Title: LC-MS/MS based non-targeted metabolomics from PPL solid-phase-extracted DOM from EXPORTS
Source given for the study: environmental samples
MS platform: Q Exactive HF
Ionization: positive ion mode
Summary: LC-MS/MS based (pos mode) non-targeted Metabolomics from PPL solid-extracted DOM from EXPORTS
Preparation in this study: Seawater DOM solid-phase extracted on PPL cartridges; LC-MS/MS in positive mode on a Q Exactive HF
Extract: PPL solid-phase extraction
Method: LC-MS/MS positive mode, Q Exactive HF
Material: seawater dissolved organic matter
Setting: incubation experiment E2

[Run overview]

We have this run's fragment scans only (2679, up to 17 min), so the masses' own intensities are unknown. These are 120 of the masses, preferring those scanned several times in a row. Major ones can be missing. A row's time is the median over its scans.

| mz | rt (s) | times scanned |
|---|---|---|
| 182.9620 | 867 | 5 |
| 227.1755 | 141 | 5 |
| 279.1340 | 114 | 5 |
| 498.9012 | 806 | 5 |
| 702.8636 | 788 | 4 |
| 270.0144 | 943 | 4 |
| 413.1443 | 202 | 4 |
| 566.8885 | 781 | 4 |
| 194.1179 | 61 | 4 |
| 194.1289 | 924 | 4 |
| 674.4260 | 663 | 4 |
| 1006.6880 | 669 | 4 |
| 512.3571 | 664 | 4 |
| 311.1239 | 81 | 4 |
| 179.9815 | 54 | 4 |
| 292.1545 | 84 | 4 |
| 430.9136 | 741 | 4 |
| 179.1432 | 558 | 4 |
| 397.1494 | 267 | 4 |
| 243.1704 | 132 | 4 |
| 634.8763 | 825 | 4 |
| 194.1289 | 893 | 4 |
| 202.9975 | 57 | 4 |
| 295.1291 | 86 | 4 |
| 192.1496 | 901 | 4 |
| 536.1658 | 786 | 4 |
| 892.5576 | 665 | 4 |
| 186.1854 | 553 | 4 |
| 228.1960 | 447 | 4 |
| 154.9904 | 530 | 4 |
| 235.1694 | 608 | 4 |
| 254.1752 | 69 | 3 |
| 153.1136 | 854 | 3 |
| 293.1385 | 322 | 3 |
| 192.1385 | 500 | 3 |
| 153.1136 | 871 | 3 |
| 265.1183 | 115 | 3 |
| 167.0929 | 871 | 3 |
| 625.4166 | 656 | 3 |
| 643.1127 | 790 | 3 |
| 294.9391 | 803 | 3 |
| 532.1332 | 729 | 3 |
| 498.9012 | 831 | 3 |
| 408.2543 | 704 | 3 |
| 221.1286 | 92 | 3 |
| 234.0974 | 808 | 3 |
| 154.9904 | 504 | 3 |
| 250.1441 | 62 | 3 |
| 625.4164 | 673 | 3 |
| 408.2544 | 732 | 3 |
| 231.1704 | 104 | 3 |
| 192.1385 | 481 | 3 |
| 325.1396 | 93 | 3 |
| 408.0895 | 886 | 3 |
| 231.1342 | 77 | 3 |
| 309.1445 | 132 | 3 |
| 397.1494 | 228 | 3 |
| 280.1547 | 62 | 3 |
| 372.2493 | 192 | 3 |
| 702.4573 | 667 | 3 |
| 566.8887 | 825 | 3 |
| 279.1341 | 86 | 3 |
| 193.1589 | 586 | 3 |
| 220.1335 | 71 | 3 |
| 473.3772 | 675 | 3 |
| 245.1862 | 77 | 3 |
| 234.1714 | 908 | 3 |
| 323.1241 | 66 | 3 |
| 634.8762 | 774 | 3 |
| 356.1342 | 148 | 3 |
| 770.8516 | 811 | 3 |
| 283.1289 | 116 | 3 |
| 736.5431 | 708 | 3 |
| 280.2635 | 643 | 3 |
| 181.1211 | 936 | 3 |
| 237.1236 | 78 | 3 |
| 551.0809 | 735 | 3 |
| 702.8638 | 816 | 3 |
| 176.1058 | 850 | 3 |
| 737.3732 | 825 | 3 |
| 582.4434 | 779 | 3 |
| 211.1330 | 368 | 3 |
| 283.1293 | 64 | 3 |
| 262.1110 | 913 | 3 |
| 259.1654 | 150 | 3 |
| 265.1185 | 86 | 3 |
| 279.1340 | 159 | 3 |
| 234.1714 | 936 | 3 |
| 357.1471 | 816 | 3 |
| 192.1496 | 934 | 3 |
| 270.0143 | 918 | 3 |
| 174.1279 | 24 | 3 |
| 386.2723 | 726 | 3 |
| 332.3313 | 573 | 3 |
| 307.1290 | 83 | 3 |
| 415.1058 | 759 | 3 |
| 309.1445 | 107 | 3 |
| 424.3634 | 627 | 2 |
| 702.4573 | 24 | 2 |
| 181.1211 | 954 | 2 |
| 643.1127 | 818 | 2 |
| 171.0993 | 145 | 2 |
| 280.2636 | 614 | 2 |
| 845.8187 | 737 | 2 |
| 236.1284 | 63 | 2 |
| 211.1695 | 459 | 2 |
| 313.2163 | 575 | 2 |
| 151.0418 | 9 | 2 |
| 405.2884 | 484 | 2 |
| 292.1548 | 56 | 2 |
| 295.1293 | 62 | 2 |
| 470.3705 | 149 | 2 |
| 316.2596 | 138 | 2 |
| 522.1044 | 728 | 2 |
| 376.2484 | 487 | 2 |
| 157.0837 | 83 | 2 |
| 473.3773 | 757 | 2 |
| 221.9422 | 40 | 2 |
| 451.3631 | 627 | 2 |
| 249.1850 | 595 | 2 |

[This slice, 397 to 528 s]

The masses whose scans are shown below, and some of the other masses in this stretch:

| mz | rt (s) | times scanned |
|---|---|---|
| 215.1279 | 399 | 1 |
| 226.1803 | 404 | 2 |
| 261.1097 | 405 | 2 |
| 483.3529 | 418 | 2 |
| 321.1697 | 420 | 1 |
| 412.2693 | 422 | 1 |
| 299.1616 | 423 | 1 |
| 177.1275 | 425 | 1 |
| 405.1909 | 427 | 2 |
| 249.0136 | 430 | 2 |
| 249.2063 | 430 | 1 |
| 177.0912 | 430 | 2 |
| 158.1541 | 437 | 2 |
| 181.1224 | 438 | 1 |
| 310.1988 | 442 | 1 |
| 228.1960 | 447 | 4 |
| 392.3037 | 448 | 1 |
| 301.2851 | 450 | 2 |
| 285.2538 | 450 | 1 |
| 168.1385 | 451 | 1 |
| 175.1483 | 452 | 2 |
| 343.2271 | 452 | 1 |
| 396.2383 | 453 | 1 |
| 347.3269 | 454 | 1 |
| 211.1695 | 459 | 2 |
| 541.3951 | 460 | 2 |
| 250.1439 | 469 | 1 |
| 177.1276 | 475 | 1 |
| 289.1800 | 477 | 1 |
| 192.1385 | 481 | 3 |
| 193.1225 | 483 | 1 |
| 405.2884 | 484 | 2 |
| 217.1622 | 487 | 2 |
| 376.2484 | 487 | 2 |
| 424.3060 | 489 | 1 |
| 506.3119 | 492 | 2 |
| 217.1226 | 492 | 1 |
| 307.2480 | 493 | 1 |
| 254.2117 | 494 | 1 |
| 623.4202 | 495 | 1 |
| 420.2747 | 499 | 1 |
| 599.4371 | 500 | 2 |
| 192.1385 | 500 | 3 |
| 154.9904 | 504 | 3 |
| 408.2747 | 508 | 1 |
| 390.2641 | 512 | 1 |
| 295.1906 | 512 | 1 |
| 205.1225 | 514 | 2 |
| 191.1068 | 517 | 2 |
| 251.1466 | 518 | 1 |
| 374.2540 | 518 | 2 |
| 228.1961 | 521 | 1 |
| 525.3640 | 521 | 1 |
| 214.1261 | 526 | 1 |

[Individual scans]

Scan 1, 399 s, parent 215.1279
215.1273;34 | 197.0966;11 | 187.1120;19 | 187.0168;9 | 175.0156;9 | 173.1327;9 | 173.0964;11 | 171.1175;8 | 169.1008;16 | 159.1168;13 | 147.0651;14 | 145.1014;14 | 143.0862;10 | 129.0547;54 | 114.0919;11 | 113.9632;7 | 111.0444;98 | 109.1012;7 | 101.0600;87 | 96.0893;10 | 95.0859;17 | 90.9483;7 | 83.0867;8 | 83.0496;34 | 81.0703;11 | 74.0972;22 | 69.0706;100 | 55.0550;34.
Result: C11H19O4+; most likely C11H18O4 as [M+H]+. No structure assigned. Confidence 0.80.
Candidates for C11H18O4 [M+H]+, with the chance of each: 1,7-dioxacyclotridecane-8,13-dione, O=C1CCCCC(=O)OCCCCCO1 0.07; 3,3-dimethyl-1,5-dioxacycloundecane-6,11-dione, CC1(C)COC(=O)CCCCC(=O)OC1 0.04; something else 0.89
Peak formulas, by exact mass: 55.0550: C4H7+; 69.0706: C5H9+; 81.0703: C6H9+; 83.0496: C5H7O+; 83.0867: C6H11+; 95.0859: C7H11+; 101.0600: C5H9O2+; 109.1012: C8H13+; 111.0444: C6H7O2+; 129.0547: C6H9O3+ (loss of C5H10O); 143.0862: C11H11+; 147.0651: C6H11O4+ (loss of C5H8); 215.1273: C11H19O4+ (precursor)

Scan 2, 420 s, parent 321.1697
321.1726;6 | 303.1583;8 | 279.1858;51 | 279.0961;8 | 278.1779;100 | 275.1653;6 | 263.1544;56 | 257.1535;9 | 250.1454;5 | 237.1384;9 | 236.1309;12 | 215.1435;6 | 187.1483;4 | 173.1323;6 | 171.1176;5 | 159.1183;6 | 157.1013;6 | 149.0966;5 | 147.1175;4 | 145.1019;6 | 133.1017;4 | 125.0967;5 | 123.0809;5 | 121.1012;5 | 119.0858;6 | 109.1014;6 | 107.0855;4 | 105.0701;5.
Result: C18H25O5+; most likely C18H24O5 as [M+H]+. No structure assigned. Some main peaks are unassigned, so the spectrum may be mixed.

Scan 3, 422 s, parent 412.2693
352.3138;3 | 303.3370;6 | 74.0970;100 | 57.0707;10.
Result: Ion formula probably C22H38NO6+. Confidence 0.55.
Peak formulas, by exact mass: 57.0707: C4H9+; 74.0970: C4H12N+

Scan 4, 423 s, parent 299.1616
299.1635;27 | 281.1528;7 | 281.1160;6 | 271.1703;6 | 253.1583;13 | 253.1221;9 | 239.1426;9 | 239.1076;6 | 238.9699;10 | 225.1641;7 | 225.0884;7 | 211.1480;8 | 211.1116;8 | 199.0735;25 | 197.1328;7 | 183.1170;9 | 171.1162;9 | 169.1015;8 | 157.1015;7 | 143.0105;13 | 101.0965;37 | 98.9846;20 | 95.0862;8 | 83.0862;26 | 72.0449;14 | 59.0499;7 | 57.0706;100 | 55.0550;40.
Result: Tentatively Bis(2-butoxyethyl) hydrogen phosphate, CCCCOCCOP(=O)(O)OCCOCCCC (C12H27O6P, [M+H]+). Confidence 0.59. Likely class: Organic phosphoric acids and derivatives.
Candidates for C12H27O6P [M+H]+, with the chance of each: Bis(2-butoxyethyl) hydrogen phosphate, CCCCOCCOP(=O)(O)OCCOCCCC 0.59; bis[2-(2-methylpropoxy)ethyl] hydrogen phosphate, CC(C)COCCOP(=O)(O)OCCOCC(C)C 0.04; something else 0.37
Peak formulas, by exact mass: 55.0550: C4H7+; 57.0706: C4H9+; 59.0499: C3H7O+; 83.0862: C6H11+; 95.0862: C7H11+; 98.9846: H4O4P+; 101.0965: C6H13O+; 143.0105: C2H8O5P+; 157.1015: C12H13+; 199.0735: C6H16O5P+; 281.1528: C12H26O5P+ (loss of H2O); 299.1635: C12H28O6P+ (precursor)

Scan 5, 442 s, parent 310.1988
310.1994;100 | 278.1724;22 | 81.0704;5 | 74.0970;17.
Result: Ion formula probably C15H29NNaO4+. A better scan would help confirm this. Confidence 0.85.
Peak formulas, by exact mass: 74.0970: C4H12N+; 81.0704: C6H9+; 310.1994: C15H29NNaO4+ (precursor)

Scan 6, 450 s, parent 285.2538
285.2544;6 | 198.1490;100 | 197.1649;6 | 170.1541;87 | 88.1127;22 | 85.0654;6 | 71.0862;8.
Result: Tentatively N,N'-dipentylhexanediamide, CCCCCNC(=O)CCCCC(=O)NCCCCC (C16H32N2O2, [M+H]+). Confidence 0.59.
Candidates for C16H32N2O2 [M+H]+, with the chance of each: N,N'-dipentylhexanediamide, CCCCCNC(=O)CCCCC(=O)NCCCCC 0.59; N,N'-bis(3-methylbutyl)hexanediamide, CC(C)CCNC(=O)CCCCC(=O)NCCC(C)C 0.06; something else 0.35
Peak formulas, by exact mass: 71.0862: C5H11+; 85.0654: C5H9O+; 88.1127: C5H14N+; 170.1541: C10H20NO+; 197.1649: C11H21N2O+ (loss of C5H12O); 198.1490: C11H20NO2+ (loss of C5H13N); 285.2544: C16H33N2O2+ (precursor)

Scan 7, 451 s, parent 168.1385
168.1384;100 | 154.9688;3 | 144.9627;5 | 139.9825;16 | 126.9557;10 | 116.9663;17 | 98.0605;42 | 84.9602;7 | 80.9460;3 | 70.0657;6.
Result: Ion formula C10H18NO+; adduct and structure open.

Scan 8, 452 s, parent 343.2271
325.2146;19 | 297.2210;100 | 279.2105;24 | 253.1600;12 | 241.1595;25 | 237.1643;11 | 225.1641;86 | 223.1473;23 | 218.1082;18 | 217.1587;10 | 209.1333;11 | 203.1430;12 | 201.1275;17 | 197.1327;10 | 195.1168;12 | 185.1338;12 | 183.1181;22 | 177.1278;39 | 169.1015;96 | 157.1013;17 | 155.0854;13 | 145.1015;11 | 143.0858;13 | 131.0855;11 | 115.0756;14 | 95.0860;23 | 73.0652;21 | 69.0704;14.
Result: Ion formula C22H31O3+; adduct and structure open. Confidence 1.00.
Peak formulas, by exact mass: 69.0704: C5H9+; 73.0652: C4H9O+; 95.0860: C7H11+; 115.0756: C6H11O2+; 131.0855: C10H11+; 143.0858: C11H11+; 145.1015: C11H13+; 155.0854: C12H11+; 157.1013: C12H13+; 169.1015: C13H13+; 177.1278: C12H17O+; 183.1181: C14H15+; 185.1338: C14H17+; 195.1168: C15H15+; 197.1327: C15H17+; 201.1275: C14H17O+; 203.1430: C14H19O+; 209.1333: C16H17+; 217.1587: C15H21O+; 225.1641: C17H21+; 237.1643: C18H21+; 241.1595: C17H21O+; 253.1600: C18H21O+ (loss of C4H10O2)

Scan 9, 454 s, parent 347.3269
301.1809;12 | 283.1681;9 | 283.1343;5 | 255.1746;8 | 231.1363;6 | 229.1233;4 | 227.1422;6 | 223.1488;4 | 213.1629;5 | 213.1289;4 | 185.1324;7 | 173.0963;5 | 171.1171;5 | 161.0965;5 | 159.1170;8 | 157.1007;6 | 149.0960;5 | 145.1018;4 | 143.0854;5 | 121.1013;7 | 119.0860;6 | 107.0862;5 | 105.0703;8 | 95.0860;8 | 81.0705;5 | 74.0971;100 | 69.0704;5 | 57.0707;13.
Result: Small ions: 121.1013 C9H13+, 119.0860 C9H11+, 105.0703 C8H9+, 95.0860 C7H11+, 74.0971 C4H12N+. Tentative formulas, best first: C19H43N2O3+, score 0.35.

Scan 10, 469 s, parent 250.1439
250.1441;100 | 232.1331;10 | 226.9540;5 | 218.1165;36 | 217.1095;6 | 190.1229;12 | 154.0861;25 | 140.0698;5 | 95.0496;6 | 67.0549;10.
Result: Ion formula C14H20NO3+; adduct and structure open. Confidence 1.00.
Peak formulas, by exact mass: 67.0549: C5H7+; 95.0496: C6H7O+; 154.0861: C8H12NO2+ (loss of C6H8O); 190.1229: C12H16NO+ (loss of C2H4O2); 232.1331: C14H18NO2+ (loss of H2O); 250.1441: C14H20NO3+ (precursor)

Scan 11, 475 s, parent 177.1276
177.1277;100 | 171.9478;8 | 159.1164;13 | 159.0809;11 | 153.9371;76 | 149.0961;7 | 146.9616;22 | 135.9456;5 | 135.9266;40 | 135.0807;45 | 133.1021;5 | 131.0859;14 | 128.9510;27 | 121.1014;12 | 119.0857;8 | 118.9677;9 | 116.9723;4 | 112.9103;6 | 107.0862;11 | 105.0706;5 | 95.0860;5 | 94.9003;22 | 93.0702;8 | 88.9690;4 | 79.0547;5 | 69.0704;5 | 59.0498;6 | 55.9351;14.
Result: C12H17O+; most likely C12H16O as [M+H]+. No structure assigned.

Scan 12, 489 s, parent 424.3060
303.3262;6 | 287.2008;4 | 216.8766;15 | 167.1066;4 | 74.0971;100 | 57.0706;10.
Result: Ion formula probably C24H42NO5+. Confidence 0.68.
Peak formulas, by exact mass: 57.0706: C4H9+; 74.0971: C4H12N+

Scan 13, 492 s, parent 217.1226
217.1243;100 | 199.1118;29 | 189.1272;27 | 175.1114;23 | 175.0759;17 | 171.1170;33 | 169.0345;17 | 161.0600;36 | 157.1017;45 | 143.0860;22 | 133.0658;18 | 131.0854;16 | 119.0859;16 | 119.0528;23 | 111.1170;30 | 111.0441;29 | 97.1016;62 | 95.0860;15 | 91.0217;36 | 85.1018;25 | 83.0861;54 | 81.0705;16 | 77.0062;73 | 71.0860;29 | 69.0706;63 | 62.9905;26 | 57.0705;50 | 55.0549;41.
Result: Ion formula C14H17O2+; adduct and structure open. Confidence 0.99.
Peak formulas, by exact mass: 55.0549: C4H7+; 57.0705: C4H9+; 69.0706: C5H9+; 71.0860: C5H11+; 81.0705: C6H9+; 83.0861: C6H11+; 85.1018: C6H13+; 95.0860: C7H11+; 97.1016: C7H13+; 111.0441: C6H7O2+; 119.0859: C9H11+ (loss of C5H6O2); 131.0854: C10H11+ (loss of C4H6O2); 133.0658: C9H9O+ (loss of C5H8O); 143.0860: C11H11+ (loss of C3H6O2); 157.1017: C12H13+ (loss of C2H4O2); 161.0600: C10H9O2+ (loss of C4H8); 171.1170: C13H15+ (loss of CH2O2); 175.0759: C11H11O2+ (loss of C3H6); 175.1114: C12H15O+ (loss of C2H2O); 189.1272: C13H17O+ (loss of CO); 199.1118: C14H15O+ (loss of H2O); 217.1243: C14H17O2+ (precursor)

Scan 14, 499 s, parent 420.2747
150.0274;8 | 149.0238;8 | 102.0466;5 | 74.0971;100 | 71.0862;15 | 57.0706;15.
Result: Ion formula probably C24H38NO5+. This ion alone may not settle the call. Confidence 0.69.
Peak formulas, by exact mass: 57.0706: C4H9+; 71.0862: C5H11+; 74.0971: C4H12N+; 149.0238: C8H5O3+

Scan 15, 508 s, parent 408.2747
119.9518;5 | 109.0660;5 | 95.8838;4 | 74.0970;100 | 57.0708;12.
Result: Ion formula probably C23H38NO5+. Confidence 0.71.
Candidates for C23H34O5 [M+NH4]+, with the chance of each: CC1=C(O)C(C)(CCCCCC(C)CCCCc2ccc(O)cc2)OOC1=O 0.10; something else 0.90
Peak formulas, by exact mass: 57.0708: C4H9+; 74.0970: C4H12N+; 109.0660: C7H9O+

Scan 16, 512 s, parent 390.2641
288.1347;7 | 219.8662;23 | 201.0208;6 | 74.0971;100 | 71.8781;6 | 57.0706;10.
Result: Ion formula probably C23H36NO4+. Confidence 0.57.
Peak formulas, by exact mass: 57.0706: C4H9+; 74.0971: C4H12N+

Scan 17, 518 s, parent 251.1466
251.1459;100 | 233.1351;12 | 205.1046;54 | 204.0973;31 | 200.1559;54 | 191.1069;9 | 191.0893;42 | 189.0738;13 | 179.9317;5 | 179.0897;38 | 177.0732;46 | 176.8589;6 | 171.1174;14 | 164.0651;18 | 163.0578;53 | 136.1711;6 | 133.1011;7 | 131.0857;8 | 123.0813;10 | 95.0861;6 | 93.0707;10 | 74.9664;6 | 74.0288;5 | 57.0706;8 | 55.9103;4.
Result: Ion formula probably C15H23OS+. Confidence 0.87.
Peak formulas, by exact mass: 57.0706: C4H9+; 93.0707: C7H9+; 95.0861: C7H11+; 123.0813: C8H11O+; 131.0857: C10H11+; 133.1011: C10H13+; 163.0578: C10H11S+ (loss of C5H12O); 164.0651: C10H12S+•; 171.1174: C13H15+; 177.0732: C11H13S+ (loss of C4H10O); 179.0897: C11H15S+ (loss of C4H8O); 189.0738: C12H13S+; 191.0893: C12H15S+ (loss of C3H8O); 200.1559: C15H20+•; 204.0973: C13H16S+•; 205.1046: C13H17S+ (loss of C2H6O); 251.1459: C15H23OS+ (precursor)

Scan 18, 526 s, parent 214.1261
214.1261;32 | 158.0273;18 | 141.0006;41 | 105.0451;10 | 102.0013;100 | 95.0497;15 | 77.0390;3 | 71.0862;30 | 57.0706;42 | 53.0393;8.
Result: Likely Octhilinone, CCCCCCCCn1sccc1=O (C11H19NOS, [M+H]+). Confidence 0.89.
Candidates for C11H19NOS [M+H]+, with the chance of each: Octhilinone, CCCCCCCCn1sccc1=O 0.89; something else 0.11
Peak formulas, by exact mass: 53.0393: C4H5+; 57.0706: C4H9+ from *CCCC; 71.0862: C5H11+ from *CCCCC; 95.0497: C6H7O+; 102.0013: C3H4NOS+; 214.1261: C11H20NOS+ (precursor)

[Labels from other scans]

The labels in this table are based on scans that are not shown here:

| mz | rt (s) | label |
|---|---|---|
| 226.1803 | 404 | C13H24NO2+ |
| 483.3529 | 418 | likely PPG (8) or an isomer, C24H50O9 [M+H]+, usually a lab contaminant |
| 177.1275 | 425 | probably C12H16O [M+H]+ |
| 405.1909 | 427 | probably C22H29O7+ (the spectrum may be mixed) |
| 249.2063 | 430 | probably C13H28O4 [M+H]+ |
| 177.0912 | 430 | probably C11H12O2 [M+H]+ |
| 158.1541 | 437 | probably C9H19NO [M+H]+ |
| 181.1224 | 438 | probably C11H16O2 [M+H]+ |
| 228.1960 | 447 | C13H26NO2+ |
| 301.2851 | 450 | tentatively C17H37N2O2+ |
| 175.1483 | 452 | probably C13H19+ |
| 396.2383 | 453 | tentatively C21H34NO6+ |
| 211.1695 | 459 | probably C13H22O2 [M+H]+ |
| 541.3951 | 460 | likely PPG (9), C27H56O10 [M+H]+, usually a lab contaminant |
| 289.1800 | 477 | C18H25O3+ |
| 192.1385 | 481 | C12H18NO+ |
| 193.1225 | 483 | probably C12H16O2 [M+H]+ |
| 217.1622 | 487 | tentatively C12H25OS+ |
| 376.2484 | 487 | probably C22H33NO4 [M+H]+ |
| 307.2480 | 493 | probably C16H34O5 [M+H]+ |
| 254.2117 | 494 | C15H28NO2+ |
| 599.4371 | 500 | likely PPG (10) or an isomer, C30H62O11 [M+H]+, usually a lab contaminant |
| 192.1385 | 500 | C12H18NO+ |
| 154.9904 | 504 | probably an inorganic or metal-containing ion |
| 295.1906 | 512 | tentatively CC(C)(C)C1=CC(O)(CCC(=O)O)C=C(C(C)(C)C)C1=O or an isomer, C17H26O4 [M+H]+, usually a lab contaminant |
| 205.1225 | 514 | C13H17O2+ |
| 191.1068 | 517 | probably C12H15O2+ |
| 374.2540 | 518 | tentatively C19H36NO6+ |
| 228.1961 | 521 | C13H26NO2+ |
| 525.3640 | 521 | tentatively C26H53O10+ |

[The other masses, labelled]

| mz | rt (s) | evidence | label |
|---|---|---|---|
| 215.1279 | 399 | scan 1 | probably C11H18O4 [M+H]+ |
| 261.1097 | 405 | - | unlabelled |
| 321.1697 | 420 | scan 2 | probably C18H24O5 [M+H]+ (the spectrum may be mixed) |
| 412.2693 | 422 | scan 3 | tentatively C22H38NO6+ |
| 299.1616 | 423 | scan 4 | tentatively Bis(2-butoxyethyl) hydrogen phosphate, C12H27O6P [M+H]+, usually a lab contaminant |
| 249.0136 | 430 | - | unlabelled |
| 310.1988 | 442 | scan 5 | tentatively C15H29NNaO4+ |
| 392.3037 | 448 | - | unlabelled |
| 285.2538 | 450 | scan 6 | tentatively N,N'-dipentylhexanediamide, C16H32N2O2 [M+H]+, usually a lab contaminant |
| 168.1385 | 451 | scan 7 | probably C10H18NO+ |
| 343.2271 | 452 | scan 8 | C22H31O3+ |
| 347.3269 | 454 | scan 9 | unlabelled |
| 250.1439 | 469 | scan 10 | C14H20NO3+ |
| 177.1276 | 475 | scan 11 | probably C12H16O [M+H]+ |
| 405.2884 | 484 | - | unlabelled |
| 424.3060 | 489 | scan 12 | tentatively C24H42NO5+ |
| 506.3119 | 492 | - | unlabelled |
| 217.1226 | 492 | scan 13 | C14H17O2+ |
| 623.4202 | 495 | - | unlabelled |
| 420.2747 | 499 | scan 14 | tentatively C24H38NO5+ |
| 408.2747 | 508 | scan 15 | tentatively C23H38NO5+ |
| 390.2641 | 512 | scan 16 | tentatively C23H36NO4+ |
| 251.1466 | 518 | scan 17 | tentatively C15H23OS+ |
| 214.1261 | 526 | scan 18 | likely Octhilinone, C11H19NOS [M+H]+, usually a lab contaminant |